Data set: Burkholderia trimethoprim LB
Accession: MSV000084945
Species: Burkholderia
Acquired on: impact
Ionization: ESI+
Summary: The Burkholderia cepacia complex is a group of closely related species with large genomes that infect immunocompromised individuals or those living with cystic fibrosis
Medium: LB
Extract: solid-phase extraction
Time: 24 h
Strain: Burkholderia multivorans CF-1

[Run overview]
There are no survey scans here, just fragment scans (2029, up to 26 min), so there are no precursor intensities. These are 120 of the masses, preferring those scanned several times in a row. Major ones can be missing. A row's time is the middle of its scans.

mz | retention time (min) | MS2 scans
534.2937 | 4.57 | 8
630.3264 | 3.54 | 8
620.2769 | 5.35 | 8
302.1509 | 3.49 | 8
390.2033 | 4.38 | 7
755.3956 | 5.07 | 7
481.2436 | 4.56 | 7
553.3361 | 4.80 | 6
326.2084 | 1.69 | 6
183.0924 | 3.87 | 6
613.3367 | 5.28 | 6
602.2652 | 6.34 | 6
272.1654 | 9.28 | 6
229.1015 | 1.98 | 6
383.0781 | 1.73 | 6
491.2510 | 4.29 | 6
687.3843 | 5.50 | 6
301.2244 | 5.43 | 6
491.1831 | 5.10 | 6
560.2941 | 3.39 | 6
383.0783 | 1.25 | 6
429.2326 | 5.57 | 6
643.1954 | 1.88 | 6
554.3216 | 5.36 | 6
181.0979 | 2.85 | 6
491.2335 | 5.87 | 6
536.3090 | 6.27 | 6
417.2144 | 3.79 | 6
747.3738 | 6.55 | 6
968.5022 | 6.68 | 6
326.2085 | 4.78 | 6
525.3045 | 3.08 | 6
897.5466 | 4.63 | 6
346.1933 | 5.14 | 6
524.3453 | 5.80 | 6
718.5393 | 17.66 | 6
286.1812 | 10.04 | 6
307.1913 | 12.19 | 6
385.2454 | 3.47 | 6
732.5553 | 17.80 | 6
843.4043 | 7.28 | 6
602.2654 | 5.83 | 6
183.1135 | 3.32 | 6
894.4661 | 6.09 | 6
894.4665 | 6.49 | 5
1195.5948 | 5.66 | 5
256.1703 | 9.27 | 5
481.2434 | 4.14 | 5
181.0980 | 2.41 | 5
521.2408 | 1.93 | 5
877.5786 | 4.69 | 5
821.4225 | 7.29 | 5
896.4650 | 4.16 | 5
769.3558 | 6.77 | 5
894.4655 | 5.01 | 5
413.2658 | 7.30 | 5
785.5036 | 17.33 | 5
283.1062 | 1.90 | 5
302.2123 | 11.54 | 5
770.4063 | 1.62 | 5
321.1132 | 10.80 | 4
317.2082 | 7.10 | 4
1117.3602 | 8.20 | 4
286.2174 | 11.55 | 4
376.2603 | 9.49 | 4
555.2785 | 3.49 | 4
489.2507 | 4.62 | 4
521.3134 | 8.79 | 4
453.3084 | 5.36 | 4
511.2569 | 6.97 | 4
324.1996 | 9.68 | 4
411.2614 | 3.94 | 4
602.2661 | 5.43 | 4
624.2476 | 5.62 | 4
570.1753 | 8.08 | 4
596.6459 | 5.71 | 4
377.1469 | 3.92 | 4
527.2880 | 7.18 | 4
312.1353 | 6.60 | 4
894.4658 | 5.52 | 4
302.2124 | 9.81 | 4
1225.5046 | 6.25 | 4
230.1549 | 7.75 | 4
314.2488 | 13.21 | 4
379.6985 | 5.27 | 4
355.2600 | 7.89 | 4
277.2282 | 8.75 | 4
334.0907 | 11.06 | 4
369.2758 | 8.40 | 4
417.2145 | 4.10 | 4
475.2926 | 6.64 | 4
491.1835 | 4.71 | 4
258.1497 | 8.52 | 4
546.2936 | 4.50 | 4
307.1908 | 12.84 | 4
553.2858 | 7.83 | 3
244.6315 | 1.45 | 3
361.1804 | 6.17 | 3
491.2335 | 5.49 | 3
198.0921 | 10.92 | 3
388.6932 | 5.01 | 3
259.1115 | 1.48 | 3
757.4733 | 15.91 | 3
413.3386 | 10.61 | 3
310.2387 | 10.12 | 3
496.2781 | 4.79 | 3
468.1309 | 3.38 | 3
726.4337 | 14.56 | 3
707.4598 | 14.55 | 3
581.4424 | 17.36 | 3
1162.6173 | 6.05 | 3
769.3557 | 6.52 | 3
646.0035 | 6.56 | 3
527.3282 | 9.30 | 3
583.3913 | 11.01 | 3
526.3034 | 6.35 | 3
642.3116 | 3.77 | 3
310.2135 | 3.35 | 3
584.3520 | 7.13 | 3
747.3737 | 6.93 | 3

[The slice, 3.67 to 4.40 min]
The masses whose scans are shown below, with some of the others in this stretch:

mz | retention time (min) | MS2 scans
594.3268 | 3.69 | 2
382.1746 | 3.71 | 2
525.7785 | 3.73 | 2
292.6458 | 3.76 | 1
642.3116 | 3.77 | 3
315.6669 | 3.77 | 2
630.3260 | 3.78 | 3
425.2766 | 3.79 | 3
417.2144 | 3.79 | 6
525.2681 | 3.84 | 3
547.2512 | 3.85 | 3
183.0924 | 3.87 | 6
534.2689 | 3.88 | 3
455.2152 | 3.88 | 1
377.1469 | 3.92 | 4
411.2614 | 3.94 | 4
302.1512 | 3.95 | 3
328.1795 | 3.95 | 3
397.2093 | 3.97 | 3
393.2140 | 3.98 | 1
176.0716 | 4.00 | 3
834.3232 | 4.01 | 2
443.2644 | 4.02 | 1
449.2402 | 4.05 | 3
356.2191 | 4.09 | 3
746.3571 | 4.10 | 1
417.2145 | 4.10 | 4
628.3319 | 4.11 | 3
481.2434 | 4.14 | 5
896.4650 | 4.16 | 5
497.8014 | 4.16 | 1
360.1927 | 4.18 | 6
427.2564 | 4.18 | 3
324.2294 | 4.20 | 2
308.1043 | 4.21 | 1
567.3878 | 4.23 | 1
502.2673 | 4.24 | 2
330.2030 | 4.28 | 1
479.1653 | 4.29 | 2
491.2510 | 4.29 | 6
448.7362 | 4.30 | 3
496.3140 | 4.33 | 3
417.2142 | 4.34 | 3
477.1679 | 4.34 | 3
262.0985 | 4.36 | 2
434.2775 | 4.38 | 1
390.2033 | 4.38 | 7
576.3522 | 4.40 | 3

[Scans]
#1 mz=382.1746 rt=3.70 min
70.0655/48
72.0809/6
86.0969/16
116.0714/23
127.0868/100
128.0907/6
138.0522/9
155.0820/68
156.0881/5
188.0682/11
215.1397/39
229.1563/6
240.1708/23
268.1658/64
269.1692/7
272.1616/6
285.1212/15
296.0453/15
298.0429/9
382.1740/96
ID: [M+Na]+ of C19H25N3O4; a weak lead is Pro-Pro-Phe, O=C(O)C(Cc1ccccc1)NC(=O)C1CCCN1C(=O)C1CCCN1 or something close to it. Another ion of the same compound would help confirm this. Confidence 0.57.
Fragment ions:
70.0655 C4H8N+
72.0809 C4H10N+
86.0969 C5H12N+
116.0714 C5H10NO2+
127.0868 C6H11N2O+
155.0820 C7H11N2O2+
188.0682 C9H11NNaO2+
215.1397 C10H19N2O3+
229.1563 C14H22NaO+
240.1708 C12H22N3O2+
268.1658 C13H22N3O3+
272.1616 C12H22N3O4+
285.1212 C14H18N2NaO3+ (loss of C5H7NO)
382.1740 C19H25N3NaO4+ precursor

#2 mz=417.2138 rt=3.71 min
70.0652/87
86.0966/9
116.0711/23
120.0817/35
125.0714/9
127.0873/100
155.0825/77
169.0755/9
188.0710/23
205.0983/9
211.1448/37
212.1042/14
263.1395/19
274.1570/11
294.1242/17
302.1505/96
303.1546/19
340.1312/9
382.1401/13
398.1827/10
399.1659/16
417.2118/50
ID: C21H29N4O5+; most likely C21H28N4O5 as [M+H]+. No structure assigned. Confidence 0.94.
Ranked candidates for C21H28N4O5 [M+H]+:
NCC(=O)N1CCCC1C(=O)NC(Cc1ccccc1)C(=O)N1CCCC1C(=O)O (in silico), p=21%
not listed, p=79%
Fragment ions:
70.0652 C4H8N+
86.0966 C5H12N+
116.0711 C5H10NO2+
120.0817 C8H10N+
125.0714 C6H9N2O+
127.0873 C6H11N2O+
155.0825 C7H11N2O2+
169.0755 C11H9N2+
188.0710 C11H10NO2+
205.0983 C11H13N2O2+
211.1448 C11H19N2O2+
212.1042 C9H14N3O3+
263.1395 C14H19N2O3+
274.1570 C17H22O3+•
302.1505 C16H20N3O3+
417.2118 C21H29N4O5+ precursor

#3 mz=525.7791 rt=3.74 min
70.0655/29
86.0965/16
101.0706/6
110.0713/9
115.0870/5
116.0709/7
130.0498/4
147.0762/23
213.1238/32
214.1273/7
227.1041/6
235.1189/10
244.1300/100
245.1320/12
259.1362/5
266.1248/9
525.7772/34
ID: Small ions: 116.0709 C5H10NO2+, 115.0870 C5H11N2O+, 110.0713 C5H8N3+, 86.0965 C5H12N+, 70.0655 C4H8N+. Often a marker: 86.0965 (leucine or isoleucine immonium), 70.0655 (proline immonium); isomers are possible. Formula: undetermined. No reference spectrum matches.

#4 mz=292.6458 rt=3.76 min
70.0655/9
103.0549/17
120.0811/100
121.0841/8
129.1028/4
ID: Small ions: 70.0655 C4H8N+. Formula: undetermined. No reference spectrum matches.

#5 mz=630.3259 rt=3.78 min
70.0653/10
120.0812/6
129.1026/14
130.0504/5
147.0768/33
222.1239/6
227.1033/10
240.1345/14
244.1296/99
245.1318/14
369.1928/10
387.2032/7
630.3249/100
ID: C30H44N7O8+; most likely C30H43N7O8 as [M+H]+. No structure assigned. Confidence 0.98. Likely class: Polypeptides.
Ranked candidates for C30H43N7O8 [M+H]+:
NCCCCC(NC(=O)C1CCC(=O)N1)C(=O)NC(Cc1ccccc1)C(=O)N1CCCC1C(=O)NC(CCC(N)=O)C(=O)O (in silico), p=23%
not listed, p=77%
Fragment ions:
70.0653 C4H8N+
120.0812 C8H10N+
129.1026 C6H13N2O+
130.0504 C5H8NO3+
147.0768 C5H11N2O3+
222.1239 C11H16N3O2+
227.1033 C10H15N2O4+
240.1345 C11H18N3O3+
244.1296 C10H18N3O4+
630.3249 C30H44N7O8+ precursor

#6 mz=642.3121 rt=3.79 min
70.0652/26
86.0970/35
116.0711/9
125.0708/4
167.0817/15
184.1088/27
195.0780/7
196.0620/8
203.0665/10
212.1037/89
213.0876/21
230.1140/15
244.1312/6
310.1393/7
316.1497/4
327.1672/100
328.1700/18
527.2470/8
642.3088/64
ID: C27H44N7O11+; most likely C27H43N7O11 as [M+H]+. No structure assigned. Confidence 0.98. Likely class: Polypeptides.
Fragment ions:
70.0652 C4H8N+
86.0970 C5H12N+
116.0711 C5H10NO2+
125.0708 C6H9N2O+
167.0817 C8H11N2O2+
184.1088 C8H14N3O2+
196.0620 C10H6N5+
203.0665 C7H11N2O5+
212.1037 C9H14N3O3+
213.0876 C9H13N2O4+
230.1140 C9H16N3O4+
244.1312 C11H14N7+
327.1672 C14H23N4O5+
527.2470 C22H35N6O9+
642.3088 C27H44N7O11+ precursor

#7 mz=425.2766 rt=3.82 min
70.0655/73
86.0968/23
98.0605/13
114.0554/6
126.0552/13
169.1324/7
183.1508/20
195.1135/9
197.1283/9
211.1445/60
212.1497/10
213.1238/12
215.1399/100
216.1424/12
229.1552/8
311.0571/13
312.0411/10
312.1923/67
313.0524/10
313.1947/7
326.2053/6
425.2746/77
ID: C21H37N4O5+; most likely C21H36N4O5 as [M+H]+. No structure assigned. Confidence 1.00. Likely class: Polypeptides.
Ranked candidates for C21H36N4O5 [M+H]+:
CCC(C)C(N)C(=O)N1CCCC1C(=O)N1CCCC1C(=O)NC(C(=O)O)C(C)C (in silico), p=7%
CC(C)CC(N)C(=O)N1CCCC1C(=O)N1CCCC1C(=O)NC(C(=O)O)C(C)C (in silico), p=6%
not listed, p=87%
Fragment ions:
70.0655 C4H8N+
86.0968 C5H12N+
98.0605 C5H8NO+
114.0554 C5H8NO2+
126.0552 C6H8NO2+
195.1135 C10H15N2O2+
197.1283 C10H17N2O2+
211.1445 C11H19N2O2+
213.1238 C10H17N2O3+
215.1399 C10H19N2O3+
229.1552 C11H21N2O3+
312.1923 C15H26N3O4+
425.2746 C21H37N4O5+ precursor

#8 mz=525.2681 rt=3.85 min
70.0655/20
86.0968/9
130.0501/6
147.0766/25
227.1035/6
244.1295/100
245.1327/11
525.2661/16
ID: Ion formula C23H37N6O8+; adduct and structure open. Confidence 0.94. Likely class: Polypeptides.
Fragment ions:
70.0655 C4H8N+
86.0968 C5H12N+
130.0501 C5H8NO3+
147.0766 C5H11N2O3+
227.1035 C10H15N2O4+
244.1295 C10H18N3O4+
525.2661 C23H37N6O8+ precursor

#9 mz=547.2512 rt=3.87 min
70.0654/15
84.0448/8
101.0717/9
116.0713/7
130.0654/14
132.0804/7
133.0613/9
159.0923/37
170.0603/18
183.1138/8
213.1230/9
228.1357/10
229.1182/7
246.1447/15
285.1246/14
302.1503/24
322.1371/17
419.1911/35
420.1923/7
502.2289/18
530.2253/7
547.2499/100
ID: C25H35N6O8+; most likely C25H34N6O8 as [M+H]+. No structure assigned. Confidence 0.94. Likely class: Polypeptides.
Ranked candidates for C25H34N6O8 [M+H]+:
CC(C)C(NC(=O)C(CCC(N)=O)NC(=O)C(CC(=O)O)NC(=O)C(N)Cc1c[nH]c2ccccc12)C(=O)O (in silico), p=22%
not listed, p=78%
Fragment ions:
70.0654 C4H8N+
84.0448 C4H6NO+
101.0717 C4H9N2O+
116.0713 C5H10NO2+
130.0654 C9H8N+
132.0804 C9H10N+
133.0613 C4H9N2O3+
159.0923 C10H11N2+
170.0603 C11H8NO+
183.1138 C9H15N2O2+
213.1230 C10H17N2O3+
229.1182 C10H17N2O4+
246.1447 C10H20N3O4+
285.1246 C16H17N2O3+
302.1503 C16H20N3O3+
322.1371 C10H20N5O7+
530.2253 C25H32N5O8+ (loss of NH3)
547.2499 C25H35N6O8+ precursor

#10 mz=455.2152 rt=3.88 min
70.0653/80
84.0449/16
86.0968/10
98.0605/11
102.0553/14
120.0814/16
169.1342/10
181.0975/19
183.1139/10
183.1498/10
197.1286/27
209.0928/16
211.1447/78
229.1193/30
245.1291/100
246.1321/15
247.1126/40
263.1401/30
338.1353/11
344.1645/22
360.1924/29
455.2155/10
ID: Tentative composition C20H31N4O8+. The call may need more than this one scan. Confidence 0.58.
Ranked candidates for C20H30N4O8 [M+H]+:
CC(C)C(NC(=O)C1CCCN1C(=O)C(CCC(=O)O)NC(=O)C1CCC(=O)N1)C(=O)O (in silico), p=11%
not listed, p=89%
Fragment ions:
70.0653 C4H8N+
84.0449 C4H6NO+
86.0968 C5H12N+
98.0605 C5H8NO+
102.0553 C4H8NO2+
120.0814 C8H10N+
169.1342 C9H17N2O+
181.0975 C9H13N2O2+
183.1139 C9H15N2O2+
183.1498 C10H19N2O+
197.1286 C10H17N2O2+
209.0928 C10H13N2O3+
211.1447 C11H19N2O2+
229.1193 C10H17N2O4+
245.1291 C14H17N2O2+
247.1126 C18H15O+
263.1401 C14H19N2O3+
338.1353 C15H20N3O6+
360.1924 C19H26N3O4+ (loss of CH5NO4)
455.2155 C20H31N4O8+ precursor

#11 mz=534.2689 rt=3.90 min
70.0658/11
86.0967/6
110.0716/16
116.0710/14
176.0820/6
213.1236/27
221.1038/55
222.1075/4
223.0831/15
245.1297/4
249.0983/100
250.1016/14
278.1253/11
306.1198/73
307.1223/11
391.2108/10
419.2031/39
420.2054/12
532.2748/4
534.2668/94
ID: C24H36N7O7+; most likely C24H35N7O7 as [M+H]+. No structure assigned. Confidence 0.82. Likely class: Polypeptides.
Ranked candidates for C24H35N7O7 [M+H]+:
CC(C)CC(NC(=O)CNC(=O)C(Cc1cnc[nH]1)NC(=O)C1CCC(=O)N1)C(=O)N1CCCC1C(=O)O (in silico), p=8%
CCC(C)C(NC(=O)CNC(=O)C(Cc1cnc[nH]1)NC(=O)C1CCC(=O)N1)C(=O)N1CCCC1C(=O)O (in silico), p=5%
not listed, p=87%
Fragment ions:
70.0658 C4H8N+
86.0967 C5H12N+
110.0716 C5H8N3+
116.0710 C5H10NO2+
176.0820 C9H10N3O+
213.1236 C10H17N2O3+
221.1038 C10H13N4O2+
223.0831 C9H11N4O3+
245.1297 C14H17N2O2+
278.1253 C12H16N5O3+
306.1198 C13H16N5O4+
534.2668 C24H36N7O7+ precursor

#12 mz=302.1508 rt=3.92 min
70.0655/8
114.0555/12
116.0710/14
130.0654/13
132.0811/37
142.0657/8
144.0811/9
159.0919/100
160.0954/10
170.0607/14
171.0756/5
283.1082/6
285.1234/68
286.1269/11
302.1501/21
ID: Formula C16H19N3O3, ion [M+H]+. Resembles trp-pro (NC(Cc1c[nH]c2ccccc12)C(=O)N1CCCC1C(=O)O) but not peak for peak; possibly an isomer. Belongs to Carboxylic acids and derivatives.
Fragment ions:
132.0811 C9H10N+
144.0811 C10H10N+
159.0919 C10H11N2+
170.0607 C11H8NO+
285.1234 C16H17N2O3+ (loss of NH3)
302.1501 C16H20N3O3+ precursor

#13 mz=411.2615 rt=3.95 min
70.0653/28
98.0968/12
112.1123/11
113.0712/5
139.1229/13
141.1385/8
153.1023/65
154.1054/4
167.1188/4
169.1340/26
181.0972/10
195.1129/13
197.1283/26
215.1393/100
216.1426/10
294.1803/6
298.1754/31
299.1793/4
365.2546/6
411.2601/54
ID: C20H35N4O5+; most likely C20H34N4O5 as [M+H]+. No structure assigned. Confidence 0.95.
Fragment ions:
70.0653 C4H8N+
98.0968 C6H12N+
112.1123 C7H14N+
113.0712 C5H9N2O+
139.1229 C8H15N2+
141.1385 C8H17N2+
153.1023 C8H13N2O+
167.1188 C9H15N2O+
169.1340 C9H17N2O+
181.0972 C9H13N2O2+
195.1129 C10H15N2O2+
197.1283 C10H17N2O2+
215.1393 C10H19N2O3+
365.2546 C19H33N4O3+ (loss of CH2O2)
411.2601 C20H35N4O5+ precursor

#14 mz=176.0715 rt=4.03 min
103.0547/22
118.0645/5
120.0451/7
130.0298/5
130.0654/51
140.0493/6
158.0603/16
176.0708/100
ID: C10H10NO2+; most likely C10H9NO2 as [M+H]+. No structure assigned. Confidence 0.98. Likely class: Quinolines and derivatives.
Ranked candidates for C10H9NO2 [M+H]+:
4-hydroxy-3-methyl-1H-quinolin-2-one, Cc1c(O)c2ccccc2[nH]c1=O, p=35%
7-hydroxy-8-methyl-1H-quinolin-2-one, Cc1c(O)ccc2ccc(=O)[nH]c12, p=3%
not listed, p=62%
Fragment ions:
103.0547 C8H7+ (loss of C2H3NO2)
118.0645 C8H8N+ (loss of C2H2O2)
120.0451 C7H6NO+ (loss of C3H4O)
130.0654 C9H8N+ (loss of CH2O2)
140.0493 C10H6N+ (loss of 2 H2O)
158.0603 C10H8NO+ (loss of H2O)
176.0708 C10H10NO2+ precursor

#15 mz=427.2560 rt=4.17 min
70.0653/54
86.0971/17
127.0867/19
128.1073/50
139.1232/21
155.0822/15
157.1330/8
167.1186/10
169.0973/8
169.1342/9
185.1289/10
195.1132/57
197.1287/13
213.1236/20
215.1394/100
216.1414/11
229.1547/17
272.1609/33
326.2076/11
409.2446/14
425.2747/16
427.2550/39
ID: C20H35N4O6+; most likely C20H34N4O6 as [M+H]+. No structure assigned. Confidence 0.87.
Ranked candidates for C20H34N4O6 [M+H]+:
CC(=O)NC(CC(C)C)C(=O)NCC(=O)N1CCCC1C(=O)NC(C(=O)O)C(C)C (in silico), p=12%
not listed, p=88%
Fragment ions:
70.0653 C4H8N+
86.0971 C5H12N+
127.0867 C6H11N2O+
128.1073 C7H14NO+
139.1232 C8H15N2+
155.0822 C7H11N2O2+
157.1330 C8H17N2O+
167.1186 C9H15N2O+
169.0973 C8H13N2O2+
169.1342 C9H17N2O+
185.1289 C9H17N2O2+
195.1132 C10H15N2O2+
197.1287 C10H17N2O2+
213.1236 C10H17N2O3+
215.1394 C10H19N2O3+
229.1547 C11H21N2O3+
272.1609 C12H22N3O4+
326.2076 C16H28N3O4+
409.2446 C20H33N4O5+ (loss of H2O)
427.2550 C20H35N4O6+ precursor

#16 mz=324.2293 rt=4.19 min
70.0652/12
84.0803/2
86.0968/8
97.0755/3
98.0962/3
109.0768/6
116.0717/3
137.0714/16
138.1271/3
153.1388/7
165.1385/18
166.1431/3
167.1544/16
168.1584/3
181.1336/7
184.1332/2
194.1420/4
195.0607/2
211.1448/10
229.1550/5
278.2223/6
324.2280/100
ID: Ion formula C17H30N3O3+; adduct and structure open. Confidence 0.96.
Fragment ions:
70.0652 C4H8N+
84.0803 C5H10N+
86.0968 C5H12N+
97.0755 C5H9N2+
98.0962 C6H12N+
109.0768 C6H9N2+
116.0717 C5H10NO2+
137.0714 C7H9N2O+
138.1271 C9H16N+
153.1388 C9H17N2+
165.1385 C10H17N2+
167.1544 C10H19N2+
181.1336 C10H17N2O+
184.1332 C10H18NO2+
194.1420 C11H18N2O+•
211.1448 C11H19N2O2+
229.1550 C11H21N2O3+ (loss of C6H9N)
324.2280 C17H30N3O3+ precursor

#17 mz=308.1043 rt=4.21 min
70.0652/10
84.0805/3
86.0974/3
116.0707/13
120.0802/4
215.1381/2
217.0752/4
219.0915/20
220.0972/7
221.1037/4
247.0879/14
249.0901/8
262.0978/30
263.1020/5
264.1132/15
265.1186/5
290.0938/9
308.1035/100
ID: C17H14N3O3+; most likely C17H13N3O3 as [M+H]+. No structure assigned. Confidence 0.72.
Fragment ions:
219.0915 C15H11N2+ (loss of C2H3NO3)
247.0879 C16H11N2O+ (loss of CH3NO2)
249.0901 C15H11N3O+•
262.0978 C16H12N3O+ (loss of CH2O2)
264.1132 C16H14N3O+ (loss of CO2)
290.0938 C17H12N3O2+ (loss of H2O)
308.1035 C17H14N3O3+ precursor

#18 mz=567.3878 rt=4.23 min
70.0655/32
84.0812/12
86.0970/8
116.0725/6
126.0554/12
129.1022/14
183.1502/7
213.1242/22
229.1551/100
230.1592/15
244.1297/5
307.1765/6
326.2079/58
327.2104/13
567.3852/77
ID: C28H51N6O6+; most likely C28H50N6O6 as [M+H]+. No structure assigned. Confidence 0.97. Likely class: Polypeptides.
Fragment ions:
70.0655 C4H8N+
84.0812 C5H10N+
86.0970 C5H12N+
126.0554 C6H8NO2+
129.1022 C6H13N2O+
183.1502 C10H19N2O+
213.1242 C10H17N2O3+
229.1551 C11H21N2O3+
244.1297 C10H18N3O4+
307.1765 C15H23N4O3+
326.2079 C16H28N3O4+
567.3852 C28H51N6O6+ precursor

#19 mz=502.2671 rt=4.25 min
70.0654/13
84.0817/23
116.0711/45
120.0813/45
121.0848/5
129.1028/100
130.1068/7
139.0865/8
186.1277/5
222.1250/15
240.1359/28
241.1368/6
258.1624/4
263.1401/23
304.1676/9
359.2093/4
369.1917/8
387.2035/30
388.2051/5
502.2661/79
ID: C25H36N5O6+; most likely C25H35N5O6 as [M+H]+. No structure assigned. Confidence 0.95.
Ranked candidates for C25H35N5O6 [M+H]+:
NCCCCC(NC(=O)C1CCC(=O)N1)C(=O)NC(Cc1ccccc1)C(=O)N1CCCC1C(=O)O (in silico), p=20%
not listed, p=80%
Fragment ions:
70.0654 C4H8N+
84.0817 C5H10N+
116.0711 C5H10NO2+
120.0813 C8H10N+
129.1028 C6H13N2O+
139.0865 C7H11N2O+
186.1277 C13H16N+
222.1250 C11H16N3O2+
240.1359 C13H20O4+•
263.1401 C14H19N2O3+
359.2093 C19H27N4O3+
387.2035 C20H27N4O4+
502.2661 C25H36N5O6+ precursor

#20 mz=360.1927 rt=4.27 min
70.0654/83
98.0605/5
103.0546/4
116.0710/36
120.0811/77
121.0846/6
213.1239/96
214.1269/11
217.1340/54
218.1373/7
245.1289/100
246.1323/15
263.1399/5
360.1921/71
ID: [M+H]+ of C19H25N3O4; probably Phe-Pro-Pro, NC(Cc1ccccc1)C(=O)N1CCCC1C(=O)N1CCCC1C(=O)O or a near isomer. Confidence 0.75.
Fragment ions:
70.0654 C4H8N+
98.0605 C5H8NO+
103.0546 C8H7+
116.0710 C5H10NO2+
120.0811 C8H10N+
213.1239 C10H17N2O3+
217.1340 C13H17N2O+
245.1289 C14H17N2O2+
263.1399 C14H19N2O3+ (loss of C5H7NO)
360.1921 C19H26N3O4+ precursor

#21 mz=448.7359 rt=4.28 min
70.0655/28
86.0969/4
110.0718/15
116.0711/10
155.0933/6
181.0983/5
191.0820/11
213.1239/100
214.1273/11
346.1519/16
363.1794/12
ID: Small ions: 155.0933 C6H11N4O+, 116.0711 C5H10NO2+, 110.0718 C5H8N3+, 70.0655 C4H8N+. Often a marker: 110.0718 (histidine immonium), 70.0655 (proline immonium); isomers are possible. Formula: undetermined. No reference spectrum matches.

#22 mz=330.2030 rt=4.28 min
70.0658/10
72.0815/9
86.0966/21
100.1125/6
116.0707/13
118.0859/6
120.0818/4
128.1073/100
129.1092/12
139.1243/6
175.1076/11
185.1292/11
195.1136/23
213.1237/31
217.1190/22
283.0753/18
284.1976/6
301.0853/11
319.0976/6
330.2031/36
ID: C15H28N3O5+; most likely C15H27N3O5 as [M+H]+. No structure assigned. Confidence 0.82.
Fragment ions:
70.0658 C4H8N+
72.0815 C4H10N+
86.0966 C5H12N+
100.1125 C6H14N+
116.0707 C5H10NO2+
118.0859 C5H12NO2+
120.0818 C8H10N+
128.1073 C7H14NO+
139.1243 C8H15N2+
175.1076 C7H15N2O3+
185.1292 C9H17N2O2+
195.1136 C10H15N2O2+
213.1237 C10H17N2O3+
217.1190 C9H17N2O4+
284.1976 C14H26N3O3+ (loss of CH2O2)
330.2031 C15H28N3O5+ precursor

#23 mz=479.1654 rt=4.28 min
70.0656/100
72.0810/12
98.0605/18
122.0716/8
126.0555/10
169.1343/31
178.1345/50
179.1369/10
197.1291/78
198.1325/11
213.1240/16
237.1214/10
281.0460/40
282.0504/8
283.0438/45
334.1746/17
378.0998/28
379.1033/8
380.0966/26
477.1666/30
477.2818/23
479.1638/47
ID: Small ions: 169.1343 C9H17N2O+, 126.0555 C6H8NO2+, 122.0716 C6H8N3+, 98.0605 C5H8NO+, 72.0810 C4H10N+, 70.0656 C4H8N+. Often a marker: 70.0656 (proline immonium); isomers are possible. Formula: undetermined. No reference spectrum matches.

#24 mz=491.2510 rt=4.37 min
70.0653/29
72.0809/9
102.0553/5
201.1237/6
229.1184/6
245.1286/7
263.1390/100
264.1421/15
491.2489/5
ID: Ion formula C24H35N4O7+; adduct and structure open. Confidence 1.00. Likely class: Carboxylic acids and derivatives.
Fragment ions:
70.0653 C4H8N+
72.0809 C4H10N+
102.0553 C4H8NO2+
201.1237 C9H17N2O3+
229.1184 C10H17N2O4+
245.1286 C14H17N2O2+
263.1390 C14H19N2O3+
491.2489 C24H35N4O7+ precursor

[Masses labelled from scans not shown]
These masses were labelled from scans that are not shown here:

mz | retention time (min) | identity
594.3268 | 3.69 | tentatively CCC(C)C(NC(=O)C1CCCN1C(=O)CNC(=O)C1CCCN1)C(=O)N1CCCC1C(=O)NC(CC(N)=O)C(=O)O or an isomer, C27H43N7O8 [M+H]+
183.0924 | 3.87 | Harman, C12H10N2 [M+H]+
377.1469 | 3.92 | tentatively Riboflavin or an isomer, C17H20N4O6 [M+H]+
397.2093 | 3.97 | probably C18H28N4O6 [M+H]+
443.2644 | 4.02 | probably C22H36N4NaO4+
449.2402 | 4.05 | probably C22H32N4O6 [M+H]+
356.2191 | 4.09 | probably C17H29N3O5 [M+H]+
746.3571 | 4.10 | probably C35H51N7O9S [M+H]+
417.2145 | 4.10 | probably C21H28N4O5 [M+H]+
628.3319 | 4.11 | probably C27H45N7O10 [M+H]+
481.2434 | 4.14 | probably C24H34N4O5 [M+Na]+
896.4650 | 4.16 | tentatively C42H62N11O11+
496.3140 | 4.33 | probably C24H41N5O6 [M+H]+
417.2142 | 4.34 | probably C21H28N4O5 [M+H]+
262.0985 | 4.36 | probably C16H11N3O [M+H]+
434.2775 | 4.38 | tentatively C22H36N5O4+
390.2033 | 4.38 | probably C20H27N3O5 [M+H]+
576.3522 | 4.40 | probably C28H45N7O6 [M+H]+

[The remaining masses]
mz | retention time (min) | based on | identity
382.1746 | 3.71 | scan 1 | tentatively Pro-Pro-Phe or an isomer, C19H25N3O4 [M+Na]+
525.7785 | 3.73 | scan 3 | no label
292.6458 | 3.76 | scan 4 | no label
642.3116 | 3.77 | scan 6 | probably C27H43N7O11 [M+H]+
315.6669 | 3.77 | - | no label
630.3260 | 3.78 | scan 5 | probably C30H43N7O8 [M+H]+
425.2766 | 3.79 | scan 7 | probably C21H36N4O5 [M+H]+
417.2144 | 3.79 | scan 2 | probably C21H28N4O5 [M+H]+
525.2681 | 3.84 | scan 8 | C23H37N6O8+
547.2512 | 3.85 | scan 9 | probably C25H34N6O8 [M+H]+
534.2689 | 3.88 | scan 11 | probably C24H35N7O7 [M+H]+
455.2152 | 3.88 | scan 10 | tentatively C20H31N4O8+
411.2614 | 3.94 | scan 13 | probably C20H34N4O5 [M+H]+
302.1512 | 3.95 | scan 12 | tentatively trp-pro or an isomer, C16H19N3O3 [M+H]+
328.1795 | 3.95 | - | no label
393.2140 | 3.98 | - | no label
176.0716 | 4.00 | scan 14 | probably C10H9NO2 [M+H]+
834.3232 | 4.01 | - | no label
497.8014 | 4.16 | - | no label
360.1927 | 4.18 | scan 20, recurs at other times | likely Phe-Pro-Pro or an isomer, C19H25N3O4 [M+H]+ (perhaps background, or a peak's tail)
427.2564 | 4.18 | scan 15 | probably C20H34N4O6 [M+H]+
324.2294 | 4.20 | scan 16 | C17H30N3O3+
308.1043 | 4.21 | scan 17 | probably C17H13N3O3 [M+H]+
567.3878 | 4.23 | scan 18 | probably C28H50N6O6 [M+H]+
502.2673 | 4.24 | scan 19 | probably C25H35N5O6 [M+H]+
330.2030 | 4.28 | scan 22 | probably C15H27N3O5 [M+H]+
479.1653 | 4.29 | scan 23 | no label
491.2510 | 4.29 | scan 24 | C24H35N4O7+
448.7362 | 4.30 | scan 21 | no label
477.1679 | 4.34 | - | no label